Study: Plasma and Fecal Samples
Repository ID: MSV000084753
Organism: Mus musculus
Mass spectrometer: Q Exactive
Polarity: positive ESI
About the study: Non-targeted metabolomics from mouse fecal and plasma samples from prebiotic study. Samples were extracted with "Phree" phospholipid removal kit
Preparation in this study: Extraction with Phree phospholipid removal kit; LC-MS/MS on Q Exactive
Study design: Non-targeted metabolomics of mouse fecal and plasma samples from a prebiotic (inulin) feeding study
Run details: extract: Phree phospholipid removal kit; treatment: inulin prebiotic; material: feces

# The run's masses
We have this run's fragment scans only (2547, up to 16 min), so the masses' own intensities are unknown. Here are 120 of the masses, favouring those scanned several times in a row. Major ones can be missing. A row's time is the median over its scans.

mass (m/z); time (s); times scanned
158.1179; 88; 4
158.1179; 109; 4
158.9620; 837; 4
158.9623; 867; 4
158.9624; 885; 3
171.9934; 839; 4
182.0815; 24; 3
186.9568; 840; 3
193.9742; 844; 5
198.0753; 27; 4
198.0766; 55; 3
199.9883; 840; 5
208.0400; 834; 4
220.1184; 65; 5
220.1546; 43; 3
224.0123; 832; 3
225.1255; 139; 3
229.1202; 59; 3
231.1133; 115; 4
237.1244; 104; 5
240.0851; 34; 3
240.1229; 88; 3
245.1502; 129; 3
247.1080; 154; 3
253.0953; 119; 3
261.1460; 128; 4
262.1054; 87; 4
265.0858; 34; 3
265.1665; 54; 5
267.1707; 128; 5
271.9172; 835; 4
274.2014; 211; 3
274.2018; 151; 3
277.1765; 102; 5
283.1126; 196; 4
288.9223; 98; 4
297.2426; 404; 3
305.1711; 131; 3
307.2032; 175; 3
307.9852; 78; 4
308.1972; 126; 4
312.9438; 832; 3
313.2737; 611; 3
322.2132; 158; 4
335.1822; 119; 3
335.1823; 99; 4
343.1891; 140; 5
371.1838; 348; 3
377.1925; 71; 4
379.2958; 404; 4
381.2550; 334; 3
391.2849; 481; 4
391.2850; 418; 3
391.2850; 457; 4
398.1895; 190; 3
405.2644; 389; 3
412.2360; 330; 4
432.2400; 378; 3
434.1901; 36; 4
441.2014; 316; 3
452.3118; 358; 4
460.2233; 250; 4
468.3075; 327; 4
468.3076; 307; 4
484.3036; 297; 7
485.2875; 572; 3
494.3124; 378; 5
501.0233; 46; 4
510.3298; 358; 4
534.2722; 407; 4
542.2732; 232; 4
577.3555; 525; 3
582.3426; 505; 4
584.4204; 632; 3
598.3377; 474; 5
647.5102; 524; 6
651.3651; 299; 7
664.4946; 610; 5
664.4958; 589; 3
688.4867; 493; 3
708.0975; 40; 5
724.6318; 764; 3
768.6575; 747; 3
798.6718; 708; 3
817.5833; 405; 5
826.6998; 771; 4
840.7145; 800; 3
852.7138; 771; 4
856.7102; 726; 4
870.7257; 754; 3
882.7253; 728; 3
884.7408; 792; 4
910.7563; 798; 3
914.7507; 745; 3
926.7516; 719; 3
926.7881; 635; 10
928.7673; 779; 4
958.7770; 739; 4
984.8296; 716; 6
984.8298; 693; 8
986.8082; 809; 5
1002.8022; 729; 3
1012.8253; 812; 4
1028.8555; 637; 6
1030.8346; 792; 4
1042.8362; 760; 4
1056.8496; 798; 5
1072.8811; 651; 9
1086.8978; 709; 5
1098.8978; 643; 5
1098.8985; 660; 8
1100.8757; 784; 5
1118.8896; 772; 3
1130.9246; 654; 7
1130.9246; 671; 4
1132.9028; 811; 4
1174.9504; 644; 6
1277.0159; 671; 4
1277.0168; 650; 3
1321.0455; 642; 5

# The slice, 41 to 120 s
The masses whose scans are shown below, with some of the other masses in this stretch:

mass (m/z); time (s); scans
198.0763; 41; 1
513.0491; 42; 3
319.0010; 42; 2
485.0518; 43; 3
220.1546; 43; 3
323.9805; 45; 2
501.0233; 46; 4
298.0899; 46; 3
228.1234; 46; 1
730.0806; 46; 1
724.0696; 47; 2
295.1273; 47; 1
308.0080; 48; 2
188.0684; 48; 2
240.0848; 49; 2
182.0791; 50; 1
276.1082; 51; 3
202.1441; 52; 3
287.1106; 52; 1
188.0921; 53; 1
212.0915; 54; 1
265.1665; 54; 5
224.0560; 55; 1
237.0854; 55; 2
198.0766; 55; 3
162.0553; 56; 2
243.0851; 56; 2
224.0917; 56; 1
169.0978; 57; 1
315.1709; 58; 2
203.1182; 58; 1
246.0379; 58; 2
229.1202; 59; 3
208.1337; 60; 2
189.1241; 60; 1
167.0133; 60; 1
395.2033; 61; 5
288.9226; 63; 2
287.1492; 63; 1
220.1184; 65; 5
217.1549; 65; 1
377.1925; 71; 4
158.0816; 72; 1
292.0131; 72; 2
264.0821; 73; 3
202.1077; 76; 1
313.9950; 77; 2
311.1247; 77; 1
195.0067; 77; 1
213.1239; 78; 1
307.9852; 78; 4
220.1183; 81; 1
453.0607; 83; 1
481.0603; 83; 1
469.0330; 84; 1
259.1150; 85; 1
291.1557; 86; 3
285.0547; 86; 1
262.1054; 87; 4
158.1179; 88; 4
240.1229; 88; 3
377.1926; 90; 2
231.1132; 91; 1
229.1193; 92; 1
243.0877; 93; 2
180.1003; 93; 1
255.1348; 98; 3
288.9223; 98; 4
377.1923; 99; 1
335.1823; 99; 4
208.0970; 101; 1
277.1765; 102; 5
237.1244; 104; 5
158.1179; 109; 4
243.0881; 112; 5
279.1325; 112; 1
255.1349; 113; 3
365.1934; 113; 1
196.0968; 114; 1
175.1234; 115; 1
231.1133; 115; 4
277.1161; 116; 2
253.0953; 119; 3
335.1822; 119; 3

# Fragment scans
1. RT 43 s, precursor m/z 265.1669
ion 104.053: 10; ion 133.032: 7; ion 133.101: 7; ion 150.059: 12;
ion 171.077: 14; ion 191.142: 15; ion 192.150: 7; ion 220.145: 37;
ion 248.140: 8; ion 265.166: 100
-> Losses from the precursor: NH3 to 248.140, CH3NO to 220.145. Small ions: 133.101 C10H13+. Formula: undetermined. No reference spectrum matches.

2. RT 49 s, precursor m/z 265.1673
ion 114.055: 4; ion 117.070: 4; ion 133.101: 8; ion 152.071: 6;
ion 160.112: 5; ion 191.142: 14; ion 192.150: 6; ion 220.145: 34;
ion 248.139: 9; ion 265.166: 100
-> Small ions: 160.112 C11H14N+, 152.071 C8H10NO2+, 133.101 C10H13+, 117.070 C9H9+, 114.055 C5H8NO2+. Ranked ion formulas (unconfirmed): C13H21N4O2+ 0.66. The first would be C13H20N4O2 as [M+H]+. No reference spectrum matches.

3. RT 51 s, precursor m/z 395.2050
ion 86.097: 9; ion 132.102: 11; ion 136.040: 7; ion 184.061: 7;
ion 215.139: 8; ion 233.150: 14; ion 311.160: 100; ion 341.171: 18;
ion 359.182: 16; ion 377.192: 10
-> Fragment formulas: 359.182 C16H27N2O7+, 341.171 C16H25N2O6+, 311.160 C15H23N2O5+, 233.150 C10H21N2O4+. Likely formula C16H30N2O9 ([M+H]+, ion C16H31N2O9+). Estimated probability 0.87.

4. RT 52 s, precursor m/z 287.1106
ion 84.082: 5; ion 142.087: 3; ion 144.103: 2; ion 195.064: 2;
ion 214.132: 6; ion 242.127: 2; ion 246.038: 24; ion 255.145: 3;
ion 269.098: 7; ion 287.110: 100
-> Small ions: 144.103 C7H14NO2+, 142.087 C7H12NO2+, 84.082 C5H10N+. Often a marker: 84.082 (lysine or pipecolate immonium); isomers are possible. Formula: undetermined. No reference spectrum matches.

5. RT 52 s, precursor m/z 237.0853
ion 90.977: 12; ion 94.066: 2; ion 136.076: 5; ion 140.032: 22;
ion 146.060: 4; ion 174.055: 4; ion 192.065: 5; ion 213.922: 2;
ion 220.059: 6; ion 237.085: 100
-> Losses from the precursor: NH3 to 220.059. Ion formula probably C9H14N2NaO4+. Estimated probability 0.56.
Ranked candidates for C9H14N2O4 [M+Na]+: 1-(2-acetamidoacetyl)pyrrolidine-2-carboxylic acid, CC(=O)NCC(=O)N1CCCC1C(=O)O, p=0.16 | not listed, p=0.84

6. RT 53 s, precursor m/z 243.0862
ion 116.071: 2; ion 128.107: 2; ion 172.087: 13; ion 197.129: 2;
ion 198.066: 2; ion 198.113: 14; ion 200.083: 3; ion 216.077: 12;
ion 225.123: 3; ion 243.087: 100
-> Small ions: 172.087 C10H10N3+. Formula: undetermined. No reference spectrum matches.

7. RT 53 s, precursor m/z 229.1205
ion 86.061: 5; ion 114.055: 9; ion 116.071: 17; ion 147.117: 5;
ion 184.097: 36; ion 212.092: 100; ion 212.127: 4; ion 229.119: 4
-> Small ions: 147.117 C11H15+, 116.071 C5H10NO2+, 114.055 C5H8NO2+, 86.061 C4H8NO+. Formula: undetermined. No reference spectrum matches.

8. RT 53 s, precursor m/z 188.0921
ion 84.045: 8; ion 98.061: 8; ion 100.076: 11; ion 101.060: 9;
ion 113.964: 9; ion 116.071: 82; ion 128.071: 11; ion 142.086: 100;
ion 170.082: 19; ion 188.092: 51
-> Likely formula C8H13NO4 ([M+H]+, ion C8H14NO4+). Estimated probability 0.91.

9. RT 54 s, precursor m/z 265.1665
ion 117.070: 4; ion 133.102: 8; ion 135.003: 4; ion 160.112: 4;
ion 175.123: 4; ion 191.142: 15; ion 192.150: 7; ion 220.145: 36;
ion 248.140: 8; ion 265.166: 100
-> Losses from the precursor: NH3 to 248.140, CH3NO to 220.145. Likely formula C13H20N4O2 ([M+H]+, ion C13H21N4O2+). This scan alone may not settle the call. Estimated probability 0.73.

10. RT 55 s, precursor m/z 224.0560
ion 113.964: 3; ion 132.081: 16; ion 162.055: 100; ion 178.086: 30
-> Likely formula C10H9NO5 ([M+H]+, ion C10H10NO5+). Estimated probability 0.92.
Ranked candidates for C10H9NO5 [M+H]+: 2,3-dihydro-3,5-dihydroxy-2-oxo-3-indoleacetic acid, O=C(O)CC1(O)C(=O)Nc2ccc(O)cc21, p=0.40 | CC1(OC(=O)O)CC2=CC(=O)C(=O)C=C2N1, p=0.05 | 4,6-dihydroxy-2-oxo-1,3-dihydroquinoline-4-carboxylic acid, O=C1CC(O)(C(=O)O)c2cc(O)ccc2N1, p=0.04 | not listed, p=0.51

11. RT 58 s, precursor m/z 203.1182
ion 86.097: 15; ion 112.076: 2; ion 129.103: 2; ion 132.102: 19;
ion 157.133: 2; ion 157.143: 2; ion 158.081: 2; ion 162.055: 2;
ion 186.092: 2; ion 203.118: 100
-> Losses from the precursor: NH3 to 186.092. Assigned ions: 186.092 C12H12NO+, 112.076 C6H10NO+. Ion formula probably C12H15N2O+.

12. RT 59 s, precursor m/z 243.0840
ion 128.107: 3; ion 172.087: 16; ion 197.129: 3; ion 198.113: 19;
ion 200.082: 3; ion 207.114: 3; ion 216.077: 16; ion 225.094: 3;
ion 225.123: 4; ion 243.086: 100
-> Small ions: 172.087 C10H10N3+. Formula: undetermined. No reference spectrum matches.

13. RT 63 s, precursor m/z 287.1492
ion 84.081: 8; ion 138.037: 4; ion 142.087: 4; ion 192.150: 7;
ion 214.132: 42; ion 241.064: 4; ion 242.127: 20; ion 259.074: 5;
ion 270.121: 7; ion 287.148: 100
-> Small ions: 142.087 C7H12NO2+, 84.081 C5H10N+. Often a marker: 84.081 (lysine or pipecolate immonium); isomers are possible. Formula: undetermined. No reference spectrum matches.

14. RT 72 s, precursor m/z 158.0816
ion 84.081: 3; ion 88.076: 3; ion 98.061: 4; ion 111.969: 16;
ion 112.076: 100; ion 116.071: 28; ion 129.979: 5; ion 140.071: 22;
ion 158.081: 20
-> Fragments: 140.071 C7H10NO2+, 116.071 C5H10NO2+, 112.076 C6H10NO+, 98.061 C5H8NO+. Likely formula C7H11NO3 ([M+H]+, ion C7H12NO3+). Estimated probability 0.94.
Ranked candidates for C7H11NO3 [M+H]+: N-acetylproline, CC(=O)N1CCCC1C(=O)O, p=0.35 | not listed, p=0.65

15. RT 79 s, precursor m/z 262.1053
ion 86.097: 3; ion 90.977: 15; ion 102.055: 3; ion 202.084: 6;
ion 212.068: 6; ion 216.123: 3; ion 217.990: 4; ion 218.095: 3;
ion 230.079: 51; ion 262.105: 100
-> Losses from the precursor: CH4O to 230.079, C2H4O2 to 202.084. Assigned ions: 230.079 C11H13NNaO3+, 202.084 C10H13NNaO2+, 102.055 C4H8NO2+, 86.097 C5H12N+. Likely formula C12H17NO4 ([M+Na]+, ion C12H17NNaO4+). Estimated probability 0.83.

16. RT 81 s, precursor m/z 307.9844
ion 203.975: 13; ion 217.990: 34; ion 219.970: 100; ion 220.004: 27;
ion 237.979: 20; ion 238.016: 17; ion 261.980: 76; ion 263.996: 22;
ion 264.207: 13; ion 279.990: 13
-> Losses from the precursor: CO to 279.990, CO2 to 263.996, CH2O2 to 261.980. Formula: undetermined. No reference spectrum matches.

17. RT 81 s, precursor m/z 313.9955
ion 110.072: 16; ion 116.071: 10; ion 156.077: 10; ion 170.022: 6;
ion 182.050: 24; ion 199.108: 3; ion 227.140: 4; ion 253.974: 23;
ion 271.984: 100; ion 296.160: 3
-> Peaks explained: 271.984 C6H9BrF2N3O2+, 253.974 C6H7BrF2N3O+, 116.071 C5H10NO2+, 110.072 C5H8N3+. Level 4: C8H10BrF2N3O3 | [M+H]+.

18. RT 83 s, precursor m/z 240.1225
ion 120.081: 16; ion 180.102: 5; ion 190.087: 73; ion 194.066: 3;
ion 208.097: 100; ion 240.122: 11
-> Comes out with scan 15, and the two masses fit one molecule, C12H17NO4, as [M+Na]+ there and [M+H]+ here. That would make the ion C12H18NO4+.

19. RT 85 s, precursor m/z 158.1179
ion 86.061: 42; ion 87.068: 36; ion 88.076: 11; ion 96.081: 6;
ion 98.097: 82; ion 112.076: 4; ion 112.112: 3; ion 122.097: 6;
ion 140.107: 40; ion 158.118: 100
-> Likely formula C8H15NO2 ([M+H]+, ion C8H16NO2+). Estimated probability 0.86.

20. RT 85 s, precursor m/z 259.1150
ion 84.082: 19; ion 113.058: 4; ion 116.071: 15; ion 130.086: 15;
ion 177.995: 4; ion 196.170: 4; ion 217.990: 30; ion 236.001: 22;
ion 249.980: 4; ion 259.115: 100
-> Losses from the precursor: C6H10O4 to 113.058. Small ions: 116.071 C5H10NO2+. Formula: undetermined. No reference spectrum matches.

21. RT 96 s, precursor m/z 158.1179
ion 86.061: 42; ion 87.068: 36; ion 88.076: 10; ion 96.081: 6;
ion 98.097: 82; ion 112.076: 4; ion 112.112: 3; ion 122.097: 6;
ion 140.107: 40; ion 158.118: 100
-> Likely formula C8H15NO2 ([M+H]+, ion C8H16NO2+). Estimated probability 0.86.

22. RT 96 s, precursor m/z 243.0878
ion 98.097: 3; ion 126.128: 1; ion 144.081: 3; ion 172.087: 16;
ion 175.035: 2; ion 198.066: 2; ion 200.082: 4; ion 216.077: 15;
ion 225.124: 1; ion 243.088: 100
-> Assigned ions: 216.077 C11H10N3O2+, 200.082 C11H10N3O+, 172.087 C10H10N3+. Tentative: lumichrome (C12H10N4O2, [M+H]+), Cc1cc2nc3nc(O)nc(O)c3nc2cc1C, or a close isomer.

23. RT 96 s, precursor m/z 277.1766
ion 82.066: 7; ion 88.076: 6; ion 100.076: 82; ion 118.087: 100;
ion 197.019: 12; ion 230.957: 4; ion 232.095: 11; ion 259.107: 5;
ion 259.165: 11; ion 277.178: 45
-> Likely formula C12H24N2O5 ([M+H]+, ion C12H25N2O5+). Estimated probability 0.98.

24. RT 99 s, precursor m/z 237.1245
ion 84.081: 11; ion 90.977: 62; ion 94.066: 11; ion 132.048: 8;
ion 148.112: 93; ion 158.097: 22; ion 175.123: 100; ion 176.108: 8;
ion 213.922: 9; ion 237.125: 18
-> Composition C12H17N2O3+; not identified further. Estimated probability 0.98.
Ranked candidates for C12H18N2O4 [M+H-H2O]+: pyrraline, NC(CCCCn1c(C=O)ccc1CO)C(=O)O, p=0.15 | not listed, p=0.85

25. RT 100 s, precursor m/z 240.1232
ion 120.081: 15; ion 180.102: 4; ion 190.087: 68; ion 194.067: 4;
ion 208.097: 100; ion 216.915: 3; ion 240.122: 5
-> This mass peaks at the same time as that of scan 15, and the two masses fit one molecule, C12H17NO4, as [M+Na]+ there and [M+H]+ here. So this ion is probably C12H18NO4+.

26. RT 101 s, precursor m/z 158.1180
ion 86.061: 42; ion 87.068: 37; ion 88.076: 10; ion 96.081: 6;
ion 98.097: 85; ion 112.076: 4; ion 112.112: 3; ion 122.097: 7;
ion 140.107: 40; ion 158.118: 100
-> Likely formula C8H15NO2 ([M+H]+, ion C8H16NO2+). Estimated probability 0.86.

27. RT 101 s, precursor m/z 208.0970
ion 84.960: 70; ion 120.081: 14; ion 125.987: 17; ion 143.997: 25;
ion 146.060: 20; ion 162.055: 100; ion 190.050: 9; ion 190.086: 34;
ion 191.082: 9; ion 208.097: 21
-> Losses from the precursor: H2O to 190.086, C2H6O to 162.055. Assigned ions: 190.086 C11H12NO2+, 162.055 C9H8NO2+, 146.060 C9H8NO+, 120.081 C8H10N+. Ion formula probably C11H14NO3+. Estimated probability 0.52.
Ranked candidates for C11H13NO3 [M+H]+: N-acetylphenylalanine, CC(=O)NC(Cc1ccccc1)C(=O)O, p=0.10 | not listed, p=0.90

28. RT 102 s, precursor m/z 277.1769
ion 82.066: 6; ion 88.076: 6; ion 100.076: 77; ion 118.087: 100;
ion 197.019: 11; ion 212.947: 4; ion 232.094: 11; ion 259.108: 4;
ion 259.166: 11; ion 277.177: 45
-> Assigned ions: 118.087 C5H12NO2+, 100.076 C5H10NO+. Likely formula C12H24N2O5 ([M+H]+, ion C12H25N2O5+). Estimated probability 0.98.

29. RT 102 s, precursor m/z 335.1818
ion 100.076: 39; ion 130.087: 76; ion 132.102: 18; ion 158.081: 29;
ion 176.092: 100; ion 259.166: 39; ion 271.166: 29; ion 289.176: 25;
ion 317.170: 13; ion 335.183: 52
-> Fragments: 271.166 C13H23N2O4+, 259.166 C12H23N2O4+, 176.092 C7H14NO4+, 158.081 C7H12NO3+, 130.087 C6H12NO2+, 100.076 C5H10NO+. Likely formula C14H26N2O7 ([M+H]+, ion C14H27N2O7+). Estimated probability 0.98. Class: Carboxylic acids and derivatives.

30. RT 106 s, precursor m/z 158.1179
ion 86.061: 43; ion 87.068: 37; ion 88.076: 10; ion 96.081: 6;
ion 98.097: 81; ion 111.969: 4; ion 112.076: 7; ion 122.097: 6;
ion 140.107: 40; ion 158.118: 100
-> Peaks explained: 98.097 C6H12N+, 86.061 C4H8NO+. Likely formula C8H15NO2 ([M+H]+, ion C8H16NO2+). Estimated probability 0.86.

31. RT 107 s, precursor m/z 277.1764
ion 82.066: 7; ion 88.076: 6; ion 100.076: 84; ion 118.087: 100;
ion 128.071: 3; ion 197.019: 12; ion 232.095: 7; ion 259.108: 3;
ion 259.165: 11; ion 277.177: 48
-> Likely formula C12H24N2O5 ([M+H]+, ion C12H25N2O5+). Estimated probability 0.98. Class: Carboxylic acids and derivatives.

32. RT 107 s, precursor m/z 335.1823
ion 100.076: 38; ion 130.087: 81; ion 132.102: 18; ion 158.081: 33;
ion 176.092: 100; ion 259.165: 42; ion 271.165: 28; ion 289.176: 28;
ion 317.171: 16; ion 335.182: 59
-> Likely formula C14H26N2O7 ([M+H]+, ion C14H27N2O7+). Estimated probability 0.98. Class: Carboxylic acids and derivatives.

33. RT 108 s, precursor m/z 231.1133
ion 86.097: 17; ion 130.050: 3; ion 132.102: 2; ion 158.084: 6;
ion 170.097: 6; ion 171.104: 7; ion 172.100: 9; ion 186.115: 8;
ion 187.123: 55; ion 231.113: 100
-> Composition C13H15N2O2+; not identified further. Estimated probability 0.99.

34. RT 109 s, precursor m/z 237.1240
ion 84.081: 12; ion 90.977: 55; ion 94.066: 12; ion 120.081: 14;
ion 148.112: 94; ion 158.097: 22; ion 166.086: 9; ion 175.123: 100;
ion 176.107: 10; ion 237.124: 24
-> Composition C12H17N2O3+; not identified further. Estimated probability 0.98.
Ranked candidates for C12H18N2O4 [M+H-H2O]+: pyrraline, NC(CCCCn1c(C=O)ccc1CO)C(=O)O, p=0.15 | not listed, p=0.85

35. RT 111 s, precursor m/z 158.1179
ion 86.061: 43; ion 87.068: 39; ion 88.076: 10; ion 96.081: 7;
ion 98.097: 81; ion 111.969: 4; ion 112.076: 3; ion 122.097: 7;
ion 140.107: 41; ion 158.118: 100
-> Fragment formulas: 98.097 C6H12N+, 86.061 C4H8NO+. Likely formula C8H15NO2 ([M+H]+, ion C8H16NO2+). Estimated probability 0.86.

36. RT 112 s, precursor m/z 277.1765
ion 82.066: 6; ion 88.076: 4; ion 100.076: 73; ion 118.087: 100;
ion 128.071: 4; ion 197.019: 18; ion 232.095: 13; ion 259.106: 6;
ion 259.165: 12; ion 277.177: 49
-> Peaks explained: 259.165 C12H23N2O4+, 118.087 C5H12NO2+, 100.076 C5H10NO+, 82.066 C5H8N+. Likely formula C12H24N2O5 ([M+H]+, ion C12H25N2O5+). Estimated probability 0.97.

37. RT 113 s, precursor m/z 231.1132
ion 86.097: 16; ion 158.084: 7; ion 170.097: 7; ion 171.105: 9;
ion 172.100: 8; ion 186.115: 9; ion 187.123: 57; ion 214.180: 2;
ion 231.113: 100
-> Composition C13H15N2O2+; not identified further. Estimated probability 0.99.

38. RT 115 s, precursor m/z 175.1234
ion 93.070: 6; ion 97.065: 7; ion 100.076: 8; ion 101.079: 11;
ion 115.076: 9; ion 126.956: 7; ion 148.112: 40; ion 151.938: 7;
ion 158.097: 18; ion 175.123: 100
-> Composition C11H15N2+; not identified further. May be an in-source fragment. Estimated probability 0.95.

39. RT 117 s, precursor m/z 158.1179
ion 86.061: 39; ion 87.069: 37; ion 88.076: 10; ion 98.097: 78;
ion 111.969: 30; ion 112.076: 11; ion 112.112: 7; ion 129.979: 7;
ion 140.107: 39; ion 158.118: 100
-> Assigned ions: 140.107 C8H14NO+, 98.097 C6H12N+. Likely formula C8H15NO2 ([M+H]+, ion C8H16NO2+). Estimated probability 0.73.

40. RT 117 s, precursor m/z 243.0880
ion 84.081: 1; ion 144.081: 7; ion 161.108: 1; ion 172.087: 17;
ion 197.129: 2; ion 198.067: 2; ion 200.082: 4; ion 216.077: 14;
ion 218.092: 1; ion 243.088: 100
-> The precursor loses CHN (hydrogen cyanide) to 216.077. [M+H]+ of C12H10N4O2. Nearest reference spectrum lumichrome, Cc1cc2nc3nc(O)nc(O)c3nc2cc1C; the fit is partial, so an isomer is as likely.

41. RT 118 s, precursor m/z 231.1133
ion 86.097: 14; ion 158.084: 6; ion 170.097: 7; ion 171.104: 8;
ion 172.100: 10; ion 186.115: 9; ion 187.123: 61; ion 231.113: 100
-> Composition C13H15N2O2+; not identified further. Estimated probability 0.99.

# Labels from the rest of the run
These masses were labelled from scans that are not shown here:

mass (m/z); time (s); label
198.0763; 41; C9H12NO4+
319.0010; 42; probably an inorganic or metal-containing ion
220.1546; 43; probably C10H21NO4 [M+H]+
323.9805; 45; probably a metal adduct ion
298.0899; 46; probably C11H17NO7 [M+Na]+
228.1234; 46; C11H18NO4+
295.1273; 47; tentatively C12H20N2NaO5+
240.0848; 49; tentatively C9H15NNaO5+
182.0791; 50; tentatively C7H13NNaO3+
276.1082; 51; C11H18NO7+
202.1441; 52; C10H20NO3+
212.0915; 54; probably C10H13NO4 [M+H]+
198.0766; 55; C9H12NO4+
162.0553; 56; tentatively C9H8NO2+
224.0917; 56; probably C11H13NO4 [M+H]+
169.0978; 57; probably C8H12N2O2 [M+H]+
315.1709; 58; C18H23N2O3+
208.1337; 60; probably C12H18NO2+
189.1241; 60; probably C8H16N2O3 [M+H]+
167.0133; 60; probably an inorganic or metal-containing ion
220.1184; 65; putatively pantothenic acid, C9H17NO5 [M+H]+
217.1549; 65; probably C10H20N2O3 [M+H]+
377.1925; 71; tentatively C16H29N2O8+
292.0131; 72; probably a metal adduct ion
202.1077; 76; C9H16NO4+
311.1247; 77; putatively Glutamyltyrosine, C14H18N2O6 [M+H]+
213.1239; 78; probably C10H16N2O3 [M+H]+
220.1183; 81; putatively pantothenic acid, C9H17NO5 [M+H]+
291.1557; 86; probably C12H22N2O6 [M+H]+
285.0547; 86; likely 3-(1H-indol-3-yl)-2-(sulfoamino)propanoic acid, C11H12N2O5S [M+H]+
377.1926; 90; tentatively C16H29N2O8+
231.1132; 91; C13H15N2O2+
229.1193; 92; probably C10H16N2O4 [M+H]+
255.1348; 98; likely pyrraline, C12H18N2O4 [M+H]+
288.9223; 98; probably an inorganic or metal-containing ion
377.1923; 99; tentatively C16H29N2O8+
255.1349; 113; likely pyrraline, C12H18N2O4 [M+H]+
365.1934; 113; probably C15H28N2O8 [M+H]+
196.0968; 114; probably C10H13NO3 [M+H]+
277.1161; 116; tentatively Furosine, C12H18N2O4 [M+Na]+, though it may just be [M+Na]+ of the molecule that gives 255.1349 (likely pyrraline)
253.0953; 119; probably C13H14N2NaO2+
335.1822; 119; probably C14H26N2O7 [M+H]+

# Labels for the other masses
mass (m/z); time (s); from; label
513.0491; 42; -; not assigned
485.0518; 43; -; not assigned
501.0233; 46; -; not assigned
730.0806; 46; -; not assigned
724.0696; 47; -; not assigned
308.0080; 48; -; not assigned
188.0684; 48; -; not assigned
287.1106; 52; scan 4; not assigned
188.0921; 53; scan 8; probably C8H13NO4 [M+H]+
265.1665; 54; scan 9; probably C13H20N4O2 [M+H]+
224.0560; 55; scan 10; probably C10H9NO5 [M+H]+
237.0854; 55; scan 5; tentatively C9H14N2NaO4+
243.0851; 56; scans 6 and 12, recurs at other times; not assigned (perhaps background, or a peak's tail)
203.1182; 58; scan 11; tentatively C12H15N2O+
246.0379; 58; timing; probably [M+Na]+ of the molecule that gives 224.0560 (C10H9NO5)
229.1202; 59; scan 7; not assigned
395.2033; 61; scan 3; probably C16H30N2O9 [M+H]+
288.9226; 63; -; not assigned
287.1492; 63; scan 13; not assigned
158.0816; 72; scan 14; probably C7H11NO3 [M+H]+
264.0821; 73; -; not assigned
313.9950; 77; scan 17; probably C8H10BrF2N3O3 [M+H]+
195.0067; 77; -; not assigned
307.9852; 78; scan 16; not assigned
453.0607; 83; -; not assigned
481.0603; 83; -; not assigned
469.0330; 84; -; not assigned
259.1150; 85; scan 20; not assigned
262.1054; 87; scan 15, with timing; probably [M+Na]+ of the molecule that gives 240.1229 (C12H17NO4)
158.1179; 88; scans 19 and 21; probably C8H15NO2 [M+H]+
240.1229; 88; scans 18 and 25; probably C12H17NO4 [M+H]+
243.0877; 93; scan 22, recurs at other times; tentatively lumichrome or an isomer, C12H10N4O2 [M+H]+ (perhaps background, or a peak's tail)
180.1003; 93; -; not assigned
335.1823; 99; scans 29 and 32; probably C14H26N2O7 [M+H]+
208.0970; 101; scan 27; tentatively C11H14NO3+
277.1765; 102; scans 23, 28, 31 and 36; probably C12H24N2O5 [M+H]+
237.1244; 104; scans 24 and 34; C12H17N2O3+
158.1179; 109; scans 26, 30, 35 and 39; probably C8H15NO2 [M+H]+
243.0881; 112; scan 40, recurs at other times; tentatively lumichrome or an isomer, C12H10N4O2 [M+H]+ (perhaps background, or a peak's tail)
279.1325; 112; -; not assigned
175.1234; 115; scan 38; C11H15N2+
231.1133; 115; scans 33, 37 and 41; C13H15N2O2+

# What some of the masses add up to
- At 55 s, 2 masses probably come from one molecule, C10H9NO5: 224.0560 [M+H]+ and 246.0379 [M+Na]+.
- At 88 s, 2 masses probably come from one molecule, C12H17NO4: 240.1229 [M+H]+ and 262.1054 [M+Na]+.